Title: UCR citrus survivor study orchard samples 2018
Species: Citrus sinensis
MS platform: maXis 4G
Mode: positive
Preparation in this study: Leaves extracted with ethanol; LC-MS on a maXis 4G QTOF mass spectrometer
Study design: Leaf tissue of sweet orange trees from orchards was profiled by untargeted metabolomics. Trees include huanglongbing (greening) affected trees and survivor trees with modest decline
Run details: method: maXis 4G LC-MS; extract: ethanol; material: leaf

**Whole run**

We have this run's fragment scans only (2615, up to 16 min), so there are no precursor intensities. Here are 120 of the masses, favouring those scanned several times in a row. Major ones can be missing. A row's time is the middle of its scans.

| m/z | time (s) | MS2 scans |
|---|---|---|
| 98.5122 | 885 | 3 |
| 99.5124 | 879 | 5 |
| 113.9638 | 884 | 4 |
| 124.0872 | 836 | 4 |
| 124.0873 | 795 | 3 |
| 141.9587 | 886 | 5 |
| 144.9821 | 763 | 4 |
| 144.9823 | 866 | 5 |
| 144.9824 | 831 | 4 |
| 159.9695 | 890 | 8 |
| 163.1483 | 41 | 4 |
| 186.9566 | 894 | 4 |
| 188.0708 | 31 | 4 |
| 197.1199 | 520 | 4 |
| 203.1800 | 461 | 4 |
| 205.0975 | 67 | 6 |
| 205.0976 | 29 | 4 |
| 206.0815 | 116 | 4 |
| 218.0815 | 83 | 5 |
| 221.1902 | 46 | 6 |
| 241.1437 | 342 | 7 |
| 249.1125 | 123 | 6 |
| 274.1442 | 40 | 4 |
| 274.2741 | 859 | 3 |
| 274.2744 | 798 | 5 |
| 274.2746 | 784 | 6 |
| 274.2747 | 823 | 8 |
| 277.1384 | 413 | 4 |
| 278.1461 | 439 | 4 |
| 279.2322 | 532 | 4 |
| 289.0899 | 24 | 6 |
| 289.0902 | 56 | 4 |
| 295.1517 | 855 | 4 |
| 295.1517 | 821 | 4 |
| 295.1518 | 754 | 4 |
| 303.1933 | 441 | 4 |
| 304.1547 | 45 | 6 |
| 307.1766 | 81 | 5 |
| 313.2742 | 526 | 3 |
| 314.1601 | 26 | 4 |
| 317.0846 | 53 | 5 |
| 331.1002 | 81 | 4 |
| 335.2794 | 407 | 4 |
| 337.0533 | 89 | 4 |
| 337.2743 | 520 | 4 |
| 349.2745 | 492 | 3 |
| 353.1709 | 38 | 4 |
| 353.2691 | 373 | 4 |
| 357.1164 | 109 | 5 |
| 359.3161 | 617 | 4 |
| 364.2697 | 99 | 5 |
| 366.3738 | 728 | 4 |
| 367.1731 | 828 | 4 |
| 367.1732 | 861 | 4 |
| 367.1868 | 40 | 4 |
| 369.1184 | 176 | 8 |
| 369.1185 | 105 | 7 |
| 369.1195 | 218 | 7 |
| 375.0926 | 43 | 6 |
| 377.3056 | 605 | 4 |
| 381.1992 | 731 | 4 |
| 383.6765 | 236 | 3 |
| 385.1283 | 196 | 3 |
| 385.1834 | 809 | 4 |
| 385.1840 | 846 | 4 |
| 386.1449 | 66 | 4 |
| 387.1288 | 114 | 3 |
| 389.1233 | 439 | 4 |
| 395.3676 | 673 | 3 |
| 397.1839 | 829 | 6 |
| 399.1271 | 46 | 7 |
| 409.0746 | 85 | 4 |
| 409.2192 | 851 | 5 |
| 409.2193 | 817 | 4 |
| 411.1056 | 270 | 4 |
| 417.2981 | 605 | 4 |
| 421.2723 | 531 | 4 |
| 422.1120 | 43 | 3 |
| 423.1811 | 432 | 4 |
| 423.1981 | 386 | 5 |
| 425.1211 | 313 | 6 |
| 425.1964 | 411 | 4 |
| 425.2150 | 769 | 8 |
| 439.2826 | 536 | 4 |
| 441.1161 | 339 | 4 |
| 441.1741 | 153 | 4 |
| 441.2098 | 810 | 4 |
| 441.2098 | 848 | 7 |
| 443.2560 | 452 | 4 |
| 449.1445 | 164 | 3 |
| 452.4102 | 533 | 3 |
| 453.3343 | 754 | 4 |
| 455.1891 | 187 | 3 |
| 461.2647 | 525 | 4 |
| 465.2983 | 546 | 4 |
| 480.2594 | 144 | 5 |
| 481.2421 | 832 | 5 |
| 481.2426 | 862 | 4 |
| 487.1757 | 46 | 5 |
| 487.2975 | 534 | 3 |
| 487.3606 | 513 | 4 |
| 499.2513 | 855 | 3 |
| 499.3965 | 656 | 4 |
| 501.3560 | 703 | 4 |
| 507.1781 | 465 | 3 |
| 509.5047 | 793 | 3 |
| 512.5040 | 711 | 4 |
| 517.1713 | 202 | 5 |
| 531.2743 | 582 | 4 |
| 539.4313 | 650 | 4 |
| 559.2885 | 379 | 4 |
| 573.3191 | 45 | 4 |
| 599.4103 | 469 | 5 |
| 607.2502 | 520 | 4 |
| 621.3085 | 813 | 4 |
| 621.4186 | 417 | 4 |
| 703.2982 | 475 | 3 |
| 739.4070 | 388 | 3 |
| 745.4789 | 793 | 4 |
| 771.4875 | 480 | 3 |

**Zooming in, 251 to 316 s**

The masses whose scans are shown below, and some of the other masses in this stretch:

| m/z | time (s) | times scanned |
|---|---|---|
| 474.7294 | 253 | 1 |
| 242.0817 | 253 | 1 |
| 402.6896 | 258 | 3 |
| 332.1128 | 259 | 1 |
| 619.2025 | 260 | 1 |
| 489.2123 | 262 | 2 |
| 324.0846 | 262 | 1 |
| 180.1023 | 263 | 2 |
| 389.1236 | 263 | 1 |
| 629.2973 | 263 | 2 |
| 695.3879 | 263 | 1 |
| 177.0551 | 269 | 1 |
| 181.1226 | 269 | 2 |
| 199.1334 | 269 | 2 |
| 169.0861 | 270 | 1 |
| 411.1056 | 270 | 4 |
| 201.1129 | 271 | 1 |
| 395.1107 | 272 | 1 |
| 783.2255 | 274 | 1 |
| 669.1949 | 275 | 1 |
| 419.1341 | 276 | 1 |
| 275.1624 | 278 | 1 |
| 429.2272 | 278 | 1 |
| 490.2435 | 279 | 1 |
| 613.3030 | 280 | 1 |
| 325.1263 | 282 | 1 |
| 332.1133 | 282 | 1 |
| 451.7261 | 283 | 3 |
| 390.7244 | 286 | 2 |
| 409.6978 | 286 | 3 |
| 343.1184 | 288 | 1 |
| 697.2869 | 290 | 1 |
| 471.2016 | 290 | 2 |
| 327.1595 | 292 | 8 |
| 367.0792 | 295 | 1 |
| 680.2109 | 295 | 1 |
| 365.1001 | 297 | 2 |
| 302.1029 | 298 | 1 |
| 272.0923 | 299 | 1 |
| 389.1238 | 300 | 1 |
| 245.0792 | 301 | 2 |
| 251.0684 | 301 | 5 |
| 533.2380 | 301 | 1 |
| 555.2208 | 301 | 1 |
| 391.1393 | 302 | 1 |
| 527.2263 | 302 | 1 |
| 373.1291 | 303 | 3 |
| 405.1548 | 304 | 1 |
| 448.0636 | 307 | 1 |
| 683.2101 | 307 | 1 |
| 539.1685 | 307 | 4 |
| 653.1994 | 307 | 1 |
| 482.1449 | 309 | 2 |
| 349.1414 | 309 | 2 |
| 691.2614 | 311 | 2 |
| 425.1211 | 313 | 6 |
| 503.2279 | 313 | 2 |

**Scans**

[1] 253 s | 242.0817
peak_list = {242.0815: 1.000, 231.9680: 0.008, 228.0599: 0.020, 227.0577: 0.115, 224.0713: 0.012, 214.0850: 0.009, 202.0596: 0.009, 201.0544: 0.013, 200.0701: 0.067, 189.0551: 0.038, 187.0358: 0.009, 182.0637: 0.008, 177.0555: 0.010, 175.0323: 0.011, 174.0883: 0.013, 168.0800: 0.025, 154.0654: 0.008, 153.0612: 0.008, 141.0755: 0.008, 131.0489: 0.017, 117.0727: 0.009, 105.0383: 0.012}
The ion is C14H12NO3+.
Peak formulas, by exact mass: m/z 242.0815 C14H12NO3+ precursor; m/z 227.0577 C13H9NO3+•; m/z 224.0713 C14H10NO2+ (H2O lost); m/z 201.0544 C12H9O3+ (C2H3N lost); m/z 200.0701 C12H10NO2+ (C2H2O lost); m/z 189.0551 C11H9O3+ (C3H3N lost); m/z 177.0555 C10H9O3+ (C4H3N lost); m/z 168.0800 C12H10N+ (C2H2O3 lost); m/z 154.0654 C11H8N+ (C3H4O3 lost); m/z 131.0489 C9H7O+ (C5H5NO2 lost)

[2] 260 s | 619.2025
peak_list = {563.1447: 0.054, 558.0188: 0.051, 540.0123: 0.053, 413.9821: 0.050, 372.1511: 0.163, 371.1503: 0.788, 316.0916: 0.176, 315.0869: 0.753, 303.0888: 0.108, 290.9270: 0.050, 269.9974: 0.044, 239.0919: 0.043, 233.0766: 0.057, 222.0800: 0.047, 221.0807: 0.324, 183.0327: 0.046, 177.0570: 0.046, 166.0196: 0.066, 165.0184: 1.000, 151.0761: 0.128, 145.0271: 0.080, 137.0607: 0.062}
Ion C30H35O14+, likely [M+H]+ of C30H34O14; structure open. Likely class: Flavonoids.
Peak formulas, by exact mass: m/z 371.1503 C21H23O6+; m/z 315.0869 C17H15O6+; m/z 239.0919 C12H15O5+; m/z 221.0807 C12H13O4+; m/z 165.0184 C8H5O4+; m/z 151.0761 C9H11O2+; m/z 137.0607 C8H9O2+

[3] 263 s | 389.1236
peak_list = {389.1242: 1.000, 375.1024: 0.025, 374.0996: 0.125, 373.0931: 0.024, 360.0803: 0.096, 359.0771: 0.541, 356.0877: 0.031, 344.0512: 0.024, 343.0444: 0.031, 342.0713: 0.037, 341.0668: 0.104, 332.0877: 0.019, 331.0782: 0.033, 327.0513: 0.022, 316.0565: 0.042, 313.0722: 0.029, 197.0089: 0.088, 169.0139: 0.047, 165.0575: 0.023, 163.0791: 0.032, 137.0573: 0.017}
[M+H]+ of C20H20O8: 5-Demethylnobiletin, COc1ccc(-c2cc(=O)c3c(O)c(OC)c(OC)c(OC)c3o2)cc1OC, or an isomer much like it. Likely class: Flavonoids.
Peak formulas, by exact mass: m/z 389.1242 C20H21O8+ precursor; m/z 374.0996 C19H18O8+•; m/z 373.0931 C19H17O8+ (CH4 lost); m/z 359.0771 C18H15O8+ (C2H6 lost); m/z 341.0668 C18H13O7+; m/z 197.0089 C8H5O6+ (C12H16O2 lost); m/z 169.0139 C7H5O5+
Ranked candidates for C20H20O8 [M+H]+: 5-Demethylnobiletin, COc1ccc(-c2cc(=O)c3c(O)c(OC)c(OC)c(OC)c3o2)cc1OC: 25%; UNII-8YB4C23QVN, COc1ccc(-c2cc(=O)c3c(OC)c(OC)c(O)c(OC)c3o2)cc1OC: 7%; something else: 68%

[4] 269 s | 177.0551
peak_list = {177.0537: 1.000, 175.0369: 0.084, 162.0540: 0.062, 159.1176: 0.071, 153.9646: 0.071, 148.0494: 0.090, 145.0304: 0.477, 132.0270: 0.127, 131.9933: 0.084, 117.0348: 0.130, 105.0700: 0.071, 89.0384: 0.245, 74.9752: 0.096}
Ion C10H9O3+, likely [M+H]+ of C10H8O3; structure open.

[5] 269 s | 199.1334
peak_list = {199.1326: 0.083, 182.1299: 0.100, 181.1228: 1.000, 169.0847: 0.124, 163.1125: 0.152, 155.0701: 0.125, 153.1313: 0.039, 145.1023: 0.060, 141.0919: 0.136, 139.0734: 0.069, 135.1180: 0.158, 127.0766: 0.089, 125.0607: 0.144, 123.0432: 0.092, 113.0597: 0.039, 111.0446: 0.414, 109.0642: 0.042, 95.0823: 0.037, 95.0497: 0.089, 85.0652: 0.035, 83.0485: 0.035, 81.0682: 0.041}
Ion C11H19O3+, likely [M+H]+ of C11H18O3; structure open.
Peak formulas, by exact mass: m/z 199.1326 C11H19O3+ precursor; m/z 181.1228 C11H17O2+ (H2O lost); m/z 163.1125 C11H15O+ (2 H2O lost); m/z 155.0701 C8H11O3+ (C3H8 lost); m/z 141.0919 C8H13O2+ (C3H6O lost); m/z 125.0607 C7H9O2+ (C4H10O lost); m/z 111.0446 C6H7O2+ (C5H12O lost); m/z 109.0642 C7H9O+ (C4H10O2 lost); m/z 95.0497 C6H7O+ (C5H12O2 lost)

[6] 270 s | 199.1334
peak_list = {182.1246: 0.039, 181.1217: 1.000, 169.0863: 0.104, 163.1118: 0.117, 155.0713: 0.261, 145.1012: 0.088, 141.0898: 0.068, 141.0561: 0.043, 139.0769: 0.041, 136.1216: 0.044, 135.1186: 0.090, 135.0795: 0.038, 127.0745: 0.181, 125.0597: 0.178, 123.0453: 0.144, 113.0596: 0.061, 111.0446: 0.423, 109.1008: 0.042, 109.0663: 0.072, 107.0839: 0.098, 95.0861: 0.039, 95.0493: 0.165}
Ion C11H19O3+, likely [M+H]+ of C11H18O3; structure open.
Peak formulas, by exact mass: m/z 181.1217 C11H17O2+ (H2O lost); m/z 169.0863 C9H13O3+ (C2H6 lost); m/z 163.1118 C11H15O+ (2 H2O lost); m/z 145.1012 C11H13+ (3 H2O lost); m/z 127.0745 C7H11O2+ (C4H8O lost); m/z 125.0597 C7H9O2+ (C4H10O lost); m/z 113.0596 C6H9O2+ (C5H10O lost); m/z 111.0446 C6H7O2+ (C5H12O lost); m/z 109.1008 C8H13+ (C3H6O3 lost); m/z 95.0493 C6H7O+ (C5H12O2 lost)

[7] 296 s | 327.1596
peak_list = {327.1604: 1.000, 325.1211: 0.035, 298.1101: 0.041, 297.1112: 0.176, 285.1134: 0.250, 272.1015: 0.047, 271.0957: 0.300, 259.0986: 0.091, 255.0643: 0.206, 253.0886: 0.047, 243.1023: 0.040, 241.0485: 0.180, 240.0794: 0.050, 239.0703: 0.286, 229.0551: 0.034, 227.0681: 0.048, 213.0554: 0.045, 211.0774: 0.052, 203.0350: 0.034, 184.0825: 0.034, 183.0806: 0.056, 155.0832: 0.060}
Ion C20H23O4+, likely [M+H]+ of C20H22O4; structure open.
Peak formulas, by exact mass: m/z 327.1604 C20H23O4+ precursor; m/z 297.1112 C18H17O4+ (C2H6 lost); m/z 271.0957 C16H15O4+ (C4H8 lost); m/z 255.0643 C15H11O4+ (C5H12 lost); m/z 243.1023 C15H15O3+ (C5H8O lost); m/z 239.0703 C15H11O3+ (C5H12O lost); m/z 213.0554 C13H9O3+ (C7H14O lost); m/z 183.0806 C13H11O+ (C7H12O3 lost)
Ranked candidates for C20H22O4 [M+H]+: Dentatin, C=CC(C)(C)c1c2c(c(OC)c3ccc(=O)oc13)C=CC(C)(C)O2: 29%; C=CC(C)(C)c1c(OC)c2c(c3ccc(=O)oc13)OC(C)(C)C=C2: 17%; something else: 54%

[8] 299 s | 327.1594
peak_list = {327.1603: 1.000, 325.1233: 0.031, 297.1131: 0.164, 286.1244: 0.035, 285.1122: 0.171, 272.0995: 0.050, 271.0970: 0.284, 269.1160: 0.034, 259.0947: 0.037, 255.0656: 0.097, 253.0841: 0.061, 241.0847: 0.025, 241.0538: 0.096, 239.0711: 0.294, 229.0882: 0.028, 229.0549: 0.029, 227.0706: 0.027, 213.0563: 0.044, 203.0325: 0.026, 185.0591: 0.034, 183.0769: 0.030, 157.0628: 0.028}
Ion C20H23O4+, likely [M+H]+ of C20H22O4; structure open.
Peak formulas, by exact mass: m/z 327.1603 C20H23O4+ precursor; m/z 297.1131 C18H17O4+ (C2H6 lost); m/z 285.1122 C17H17O4+ (C3H6 lost); m/z 271.0970 C16H15O4+ (C4H8 lost); m/z 255.0656 C15H11O4+ (C5H12 lost); m/z 239.0711 C15H11O3+ (C5H12O lost); m/z 227.0706 C14H11O3+ (C6H12O lost); m/z 185.0591 C12H9O2+ (C8H14O2 lost)
Ranked candidates for C20H22O4 [M+H]+: Dentatin, C=CC(C)(C)c1c2c(c(OC)c3ccc(=O)oc13)C=CC(C)(C)O2: 29%; C=CC(C)(C)c1c(OC)c2c(c3ccc(=O)oc13)OC(C)(C)C=C2: 17%; something else: 54%

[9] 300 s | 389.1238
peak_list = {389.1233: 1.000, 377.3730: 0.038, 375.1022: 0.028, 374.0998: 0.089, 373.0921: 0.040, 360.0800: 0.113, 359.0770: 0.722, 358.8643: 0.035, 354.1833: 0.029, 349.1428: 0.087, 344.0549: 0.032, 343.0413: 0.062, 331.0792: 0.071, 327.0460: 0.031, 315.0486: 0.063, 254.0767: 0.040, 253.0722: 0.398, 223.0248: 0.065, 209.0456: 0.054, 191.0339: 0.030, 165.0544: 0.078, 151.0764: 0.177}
Ion C20H21O8+, likely [M+H]+ of C20H20O8; structure open. This scan alone may not settle the call.
Peak formulas, by exact mass: m/z 389.1233 C20H21O8+ precursor; m/z 374.0998 C19H18O8+•; m/z 373.0921 C19H17O8+ (CH4 lost); m/z 359.0770 C18H15O8+ (C2H6 lost); m/z 191.0339 C10H7O4+ (C10H14O4 lost); m/z 165.0544 C9H9O3+

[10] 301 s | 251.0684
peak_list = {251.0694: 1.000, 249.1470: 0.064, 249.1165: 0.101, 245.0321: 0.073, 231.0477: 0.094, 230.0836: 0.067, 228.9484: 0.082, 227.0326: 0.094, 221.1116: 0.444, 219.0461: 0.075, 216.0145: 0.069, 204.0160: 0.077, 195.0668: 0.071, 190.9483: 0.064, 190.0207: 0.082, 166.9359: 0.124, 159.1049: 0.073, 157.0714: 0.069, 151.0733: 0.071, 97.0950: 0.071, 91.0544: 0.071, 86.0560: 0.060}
Small ions: 91.0544 C7H7+. Often a marker: 91.0544 (benzyl or tropylium); isomers are possible.

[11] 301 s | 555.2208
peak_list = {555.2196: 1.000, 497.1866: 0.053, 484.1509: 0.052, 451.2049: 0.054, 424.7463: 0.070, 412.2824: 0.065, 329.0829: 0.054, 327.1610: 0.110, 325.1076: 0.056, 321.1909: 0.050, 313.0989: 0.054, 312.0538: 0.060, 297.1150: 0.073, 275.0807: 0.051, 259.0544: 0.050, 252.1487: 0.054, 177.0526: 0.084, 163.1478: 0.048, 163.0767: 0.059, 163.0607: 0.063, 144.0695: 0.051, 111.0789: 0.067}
Tentative composition C28H36NaO10+. This scan alone may not settle the call.

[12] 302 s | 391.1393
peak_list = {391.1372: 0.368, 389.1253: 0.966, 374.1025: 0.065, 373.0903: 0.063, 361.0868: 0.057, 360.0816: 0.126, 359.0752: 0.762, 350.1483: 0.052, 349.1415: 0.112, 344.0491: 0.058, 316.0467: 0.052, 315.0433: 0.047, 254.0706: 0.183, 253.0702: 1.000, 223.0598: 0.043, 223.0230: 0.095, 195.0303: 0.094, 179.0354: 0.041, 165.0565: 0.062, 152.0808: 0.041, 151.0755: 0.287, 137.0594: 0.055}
Tentative composition C20H23O8+. Another ion of the same compound would help confirm this.

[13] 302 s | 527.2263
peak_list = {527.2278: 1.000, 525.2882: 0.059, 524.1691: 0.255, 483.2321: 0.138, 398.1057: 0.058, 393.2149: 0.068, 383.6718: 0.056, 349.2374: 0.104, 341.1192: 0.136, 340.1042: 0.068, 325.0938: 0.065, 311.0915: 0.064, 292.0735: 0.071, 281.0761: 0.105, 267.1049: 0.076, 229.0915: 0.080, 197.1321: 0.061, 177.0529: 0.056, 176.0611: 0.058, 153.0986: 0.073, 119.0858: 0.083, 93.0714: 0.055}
Tentative composition C27H36NaO9+. This scan alone may not settle the call.

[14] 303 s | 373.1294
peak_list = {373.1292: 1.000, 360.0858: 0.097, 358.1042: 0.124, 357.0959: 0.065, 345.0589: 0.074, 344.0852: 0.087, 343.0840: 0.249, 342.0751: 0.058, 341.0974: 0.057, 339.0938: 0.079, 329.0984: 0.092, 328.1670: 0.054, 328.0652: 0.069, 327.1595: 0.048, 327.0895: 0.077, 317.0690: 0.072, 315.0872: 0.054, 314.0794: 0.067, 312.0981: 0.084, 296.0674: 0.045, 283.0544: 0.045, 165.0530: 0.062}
Ion C20H21O7+, likely [M+H]+ of C20H20O7; structure open.

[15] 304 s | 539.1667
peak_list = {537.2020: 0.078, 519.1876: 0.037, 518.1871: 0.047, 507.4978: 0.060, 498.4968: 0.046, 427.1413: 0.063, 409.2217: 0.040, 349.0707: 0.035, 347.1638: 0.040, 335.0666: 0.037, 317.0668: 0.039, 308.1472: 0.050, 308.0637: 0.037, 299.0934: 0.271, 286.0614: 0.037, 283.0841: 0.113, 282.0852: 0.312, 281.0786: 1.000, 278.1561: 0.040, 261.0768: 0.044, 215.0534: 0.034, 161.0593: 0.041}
The ion is C30H28NaO8+. This scan alone may not settle the call.
Peak formulas, by exact mass: m/z 347.1638 C23H23O3+ (C7H5NaO5 lost); m/z 281.0786 C15H14NaO4+; m/z 161.0593 C10H9O2+

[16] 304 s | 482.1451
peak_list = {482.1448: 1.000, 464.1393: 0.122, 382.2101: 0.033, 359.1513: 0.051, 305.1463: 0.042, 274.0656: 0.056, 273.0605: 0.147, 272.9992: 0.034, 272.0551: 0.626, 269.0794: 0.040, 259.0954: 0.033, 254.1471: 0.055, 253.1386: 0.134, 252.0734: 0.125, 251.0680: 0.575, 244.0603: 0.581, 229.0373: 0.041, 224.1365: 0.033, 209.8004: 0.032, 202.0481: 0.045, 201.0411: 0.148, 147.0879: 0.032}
Ion C25H24NO9+, likely [M+H]+ of C25H23NO9; structure open. This scan alone may not settle the call.
Peak formulas, by exact mass: m/z 482.1448 C25H24NO9+ precursor; m/z 272.0551 C14H10NO5+; m/z 244.0603 C13H10NO4+; m/z 201.0411 C11H7NO3+•

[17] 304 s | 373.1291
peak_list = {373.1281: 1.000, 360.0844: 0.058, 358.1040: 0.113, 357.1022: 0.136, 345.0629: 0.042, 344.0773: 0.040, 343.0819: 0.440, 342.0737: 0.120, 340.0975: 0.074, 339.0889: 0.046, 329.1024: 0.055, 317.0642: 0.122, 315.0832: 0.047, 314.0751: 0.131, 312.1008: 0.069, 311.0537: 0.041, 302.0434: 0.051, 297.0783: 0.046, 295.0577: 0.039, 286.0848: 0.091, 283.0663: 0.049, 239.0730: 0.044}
The ion is C20H21O7+.

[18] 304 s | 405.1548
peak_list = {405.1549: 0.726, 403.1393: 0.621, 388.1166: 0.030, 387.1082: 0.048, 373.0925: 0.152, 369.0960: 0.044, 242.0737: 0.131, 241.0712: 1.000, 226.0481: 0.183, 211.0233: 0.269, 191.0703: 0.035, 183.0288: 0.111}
Ion C21H25O8+, likely [M+H]+ of C21H24O8; structure open.
Peak formulas, by exact mass: m/z 405.1549 C21H25O8+ precursor; m/z 241.0712 C11H13O6+ (C10H12O2 lost); m/z 226.0481 C10H10O6+•; m/z 211.0233 C9H7O6+ (C12H18O2 lost); m/z 183.0288 C8H7O5+
Ranked candidates for C21H24O8 [M+H]+: Citromitin, COc1ccc(C2CC(=O)c3c(OC)c(OC)c(OC)c(OC)c3O2)cc1OC: 41%; COc1c(C)cc(C2CC(=O)c3c(OC)c(OC)c(OC)c(OC)c3O2)cc1O: 5%; COc1ccc(C=CC(=O)c2c(O)c(OC)c(OC)c(OC)c2OC)cc1OC: 5%; something else: 49%

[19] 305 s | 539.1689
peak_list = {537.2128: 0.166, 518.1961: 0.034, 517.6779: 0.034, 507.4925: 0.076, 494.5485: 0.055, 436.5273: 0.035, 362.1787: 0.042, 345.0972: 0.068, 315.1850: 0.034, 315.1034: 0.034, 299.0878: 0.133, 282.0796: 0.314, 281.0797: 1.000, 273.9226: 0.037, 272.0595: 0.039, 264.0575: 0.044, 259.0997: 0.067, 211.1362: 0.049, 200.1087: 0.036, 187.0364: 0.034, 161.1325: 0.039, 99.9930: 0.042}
The ion is C30H28NaO8+.

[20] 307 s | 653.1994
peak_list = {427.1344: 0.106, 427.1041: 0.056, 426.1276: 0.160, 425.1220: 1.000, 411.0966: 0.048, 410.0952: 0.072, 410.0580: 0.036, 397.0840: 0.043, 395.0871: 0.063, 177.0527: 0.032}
Candidate ion formulas, none certain: C32H33N2O13+, score 0.08.

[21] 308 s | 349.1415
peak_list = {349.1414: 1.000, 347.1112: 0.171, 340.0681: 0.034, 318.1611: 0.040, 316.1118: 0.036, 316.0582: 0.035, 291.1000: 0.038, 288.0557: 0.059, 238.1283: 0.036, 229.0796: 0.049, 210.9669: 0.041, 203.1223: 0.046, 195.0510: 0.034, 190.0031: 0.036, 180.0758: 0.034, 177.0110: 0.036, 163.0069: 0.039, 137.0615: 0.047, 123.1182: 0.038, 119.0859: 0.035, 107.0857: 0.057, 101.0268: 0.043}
Tentative composition C20H22NaO4+. Another ion of the same compound would help confirm this.

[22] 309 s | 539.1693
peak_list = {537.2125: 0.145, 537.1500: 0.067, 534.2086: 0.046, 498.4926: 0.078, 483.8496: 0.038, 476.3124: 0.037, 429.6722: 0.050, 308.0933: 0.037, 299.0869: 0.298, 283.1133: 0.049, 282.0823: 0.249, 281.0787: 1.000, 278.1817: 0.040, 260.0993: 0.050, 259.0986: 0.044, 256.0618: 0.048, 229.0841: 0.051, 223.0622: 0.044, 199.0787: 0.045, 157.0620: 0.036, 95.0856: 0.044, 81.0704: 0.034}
Tentative composition C30H28NaO8+.
Peak formulas, by exact mass: m/z 281.0787 C15H14NaO4+; m/z 229.0841 C12H14NaO3+; m/z 95.0856 C7H11+

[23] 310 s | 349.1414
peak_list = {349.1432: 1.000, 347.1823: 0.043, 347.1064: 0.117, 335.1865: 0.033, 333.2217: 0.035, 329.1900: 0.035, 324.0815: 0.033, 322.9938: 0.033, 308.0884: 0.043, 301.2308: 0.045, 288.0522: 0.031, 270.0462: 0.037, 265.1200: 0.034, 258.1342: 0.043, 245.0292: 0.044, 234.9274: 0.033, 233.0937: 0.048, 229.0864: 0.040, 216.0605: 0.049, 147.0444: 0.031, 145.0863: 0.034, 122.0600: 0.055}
Small ions: 145.0863 C7H13O3+, 122.0600 C7H8NO+.

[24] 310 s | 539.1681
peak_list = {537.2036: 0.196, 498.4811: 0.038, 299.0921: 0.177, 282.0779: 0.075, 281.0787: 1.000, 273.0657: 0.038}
The ion is C30H28NaO8+.
Peak formulas, by exact mass: m/z 299.0921 C17H15O5+; m/z 281.0787 C15H14NaO4+

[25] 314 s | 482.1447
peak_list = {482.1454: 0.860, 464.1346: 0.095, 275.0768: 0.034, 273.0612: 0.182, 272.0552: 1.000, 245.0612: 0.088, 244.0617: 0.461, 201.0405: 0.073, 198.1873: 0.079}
Ion C25H24NO9+, likely [M+H]+ of C25H23NO9; structure open.
Peak formulas, by exact mass: m/z 482.1454 C25H24NO9+ precursor; m/z 464.1346 C25H22NO8+ (H2O lost); m/z 272.0552 C14H10NO5+

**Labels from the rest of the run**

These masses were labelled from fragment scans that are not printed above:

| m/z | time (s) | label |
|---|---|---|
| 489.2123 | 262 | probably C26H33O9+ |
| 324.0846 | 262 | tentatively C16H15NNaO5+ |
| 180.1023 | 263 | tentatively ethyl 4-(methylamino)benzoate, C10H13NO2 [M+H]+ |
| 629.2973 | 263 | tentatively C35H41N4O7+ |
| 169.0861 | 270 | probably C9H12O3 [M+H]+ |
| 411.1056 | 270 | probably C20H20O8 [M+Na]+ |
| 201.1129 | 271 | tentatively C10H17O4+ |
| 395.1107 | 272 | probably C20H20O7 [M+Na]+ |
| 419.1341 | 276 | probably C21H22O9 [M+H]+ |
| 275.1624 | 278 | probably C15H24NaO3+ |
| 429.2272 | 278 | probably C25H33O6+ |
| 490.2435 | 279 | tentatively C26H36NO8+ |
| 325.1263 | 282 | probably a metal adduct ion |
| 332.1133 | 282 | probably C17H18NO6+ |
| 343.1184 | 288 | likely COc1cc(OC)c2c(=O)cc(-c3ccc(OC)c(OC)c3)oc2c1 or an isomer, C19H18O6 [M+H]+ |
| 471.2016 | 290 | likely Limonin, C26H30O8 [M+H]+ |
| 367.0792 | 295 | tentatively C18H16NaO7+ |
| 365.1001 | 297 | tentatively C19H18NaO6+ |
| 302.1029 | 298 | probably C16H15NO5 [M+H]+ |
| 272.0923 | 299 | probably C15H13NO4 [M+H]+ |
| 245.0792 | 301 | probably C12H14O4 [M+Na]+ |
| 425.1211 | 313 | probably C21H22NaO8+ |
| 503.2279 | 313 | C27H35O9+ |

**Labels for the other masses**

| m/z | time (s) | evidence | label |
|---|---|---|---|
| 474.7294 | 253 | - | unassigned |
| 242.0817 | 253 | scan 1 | C14H12NO3+ |
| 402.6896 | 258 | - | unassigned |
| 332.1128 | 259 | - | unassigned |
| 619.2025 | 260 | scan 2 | probably C30H34O14 [M+H]+ |
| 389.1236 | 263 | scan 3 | 5-Demethylnobiletin or an isomer, C20H20O8 [M+H]+ |
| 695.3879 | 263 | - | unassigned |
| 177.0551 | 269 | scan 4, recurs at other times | probably C10H8O3 [M+H]+ (perhaps background, or a peak's tail) |
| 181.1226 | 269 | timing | probably [M+H-H2O]+ of the molecule that gives 199.1334 (C11H18O3) |
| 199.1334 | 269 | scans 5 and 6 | probably C11H18O3 [M+H]+ |
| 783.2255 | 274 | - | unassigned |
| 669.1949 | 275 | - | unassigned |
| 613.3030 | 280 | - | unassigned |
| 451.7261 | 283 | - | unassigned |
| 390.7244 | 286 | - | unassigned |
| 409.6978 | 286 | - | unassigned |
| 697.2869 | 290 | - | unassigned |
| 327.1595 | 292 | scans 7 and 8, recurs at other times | probably C20H22O4 [M+H]+ (perhaps background, or a peak's tail) |
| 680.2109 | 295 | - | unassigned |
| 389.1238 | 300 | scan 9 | probably C20H20O8 [M+H]+ |
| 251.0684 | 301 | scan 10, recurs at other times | unassigned (perhaps background, or a peak's tail) |
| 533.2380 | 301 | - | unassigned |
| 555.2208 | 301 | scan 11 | tentatively C28H36NaO10+ |
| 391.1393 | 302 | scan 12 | tentatively C20H23O8+ |
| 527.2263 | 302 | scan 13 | tentatively C27H36NaO9+ |
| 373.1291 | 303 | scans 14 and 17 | probably C20H20O7 [M+H]+ |
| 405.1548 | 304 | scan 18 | probably C21H24O8 [M+H]+ |
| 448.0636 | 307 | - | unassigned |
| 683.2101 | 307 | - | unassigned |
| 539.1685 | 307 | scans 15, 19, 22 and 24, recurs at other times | probably C30H28NaO8+ (perhaps background, or a peak's tail) |
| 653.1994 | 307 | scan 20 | unassigned |
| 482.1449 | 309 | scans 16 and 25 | probably C25H23NO9 [M+H]+ |
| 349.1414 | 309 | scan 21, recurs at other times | tentatively C20H22NaO4+ (perhaps background, or a peak's tail) |
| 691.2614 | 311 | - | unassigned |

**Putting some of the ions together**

- At 269 s, 2 masses probably come from one molecule, C11H18O3: 199.1334 [M+H]+ and 181.1226 [M+H-H2O]+.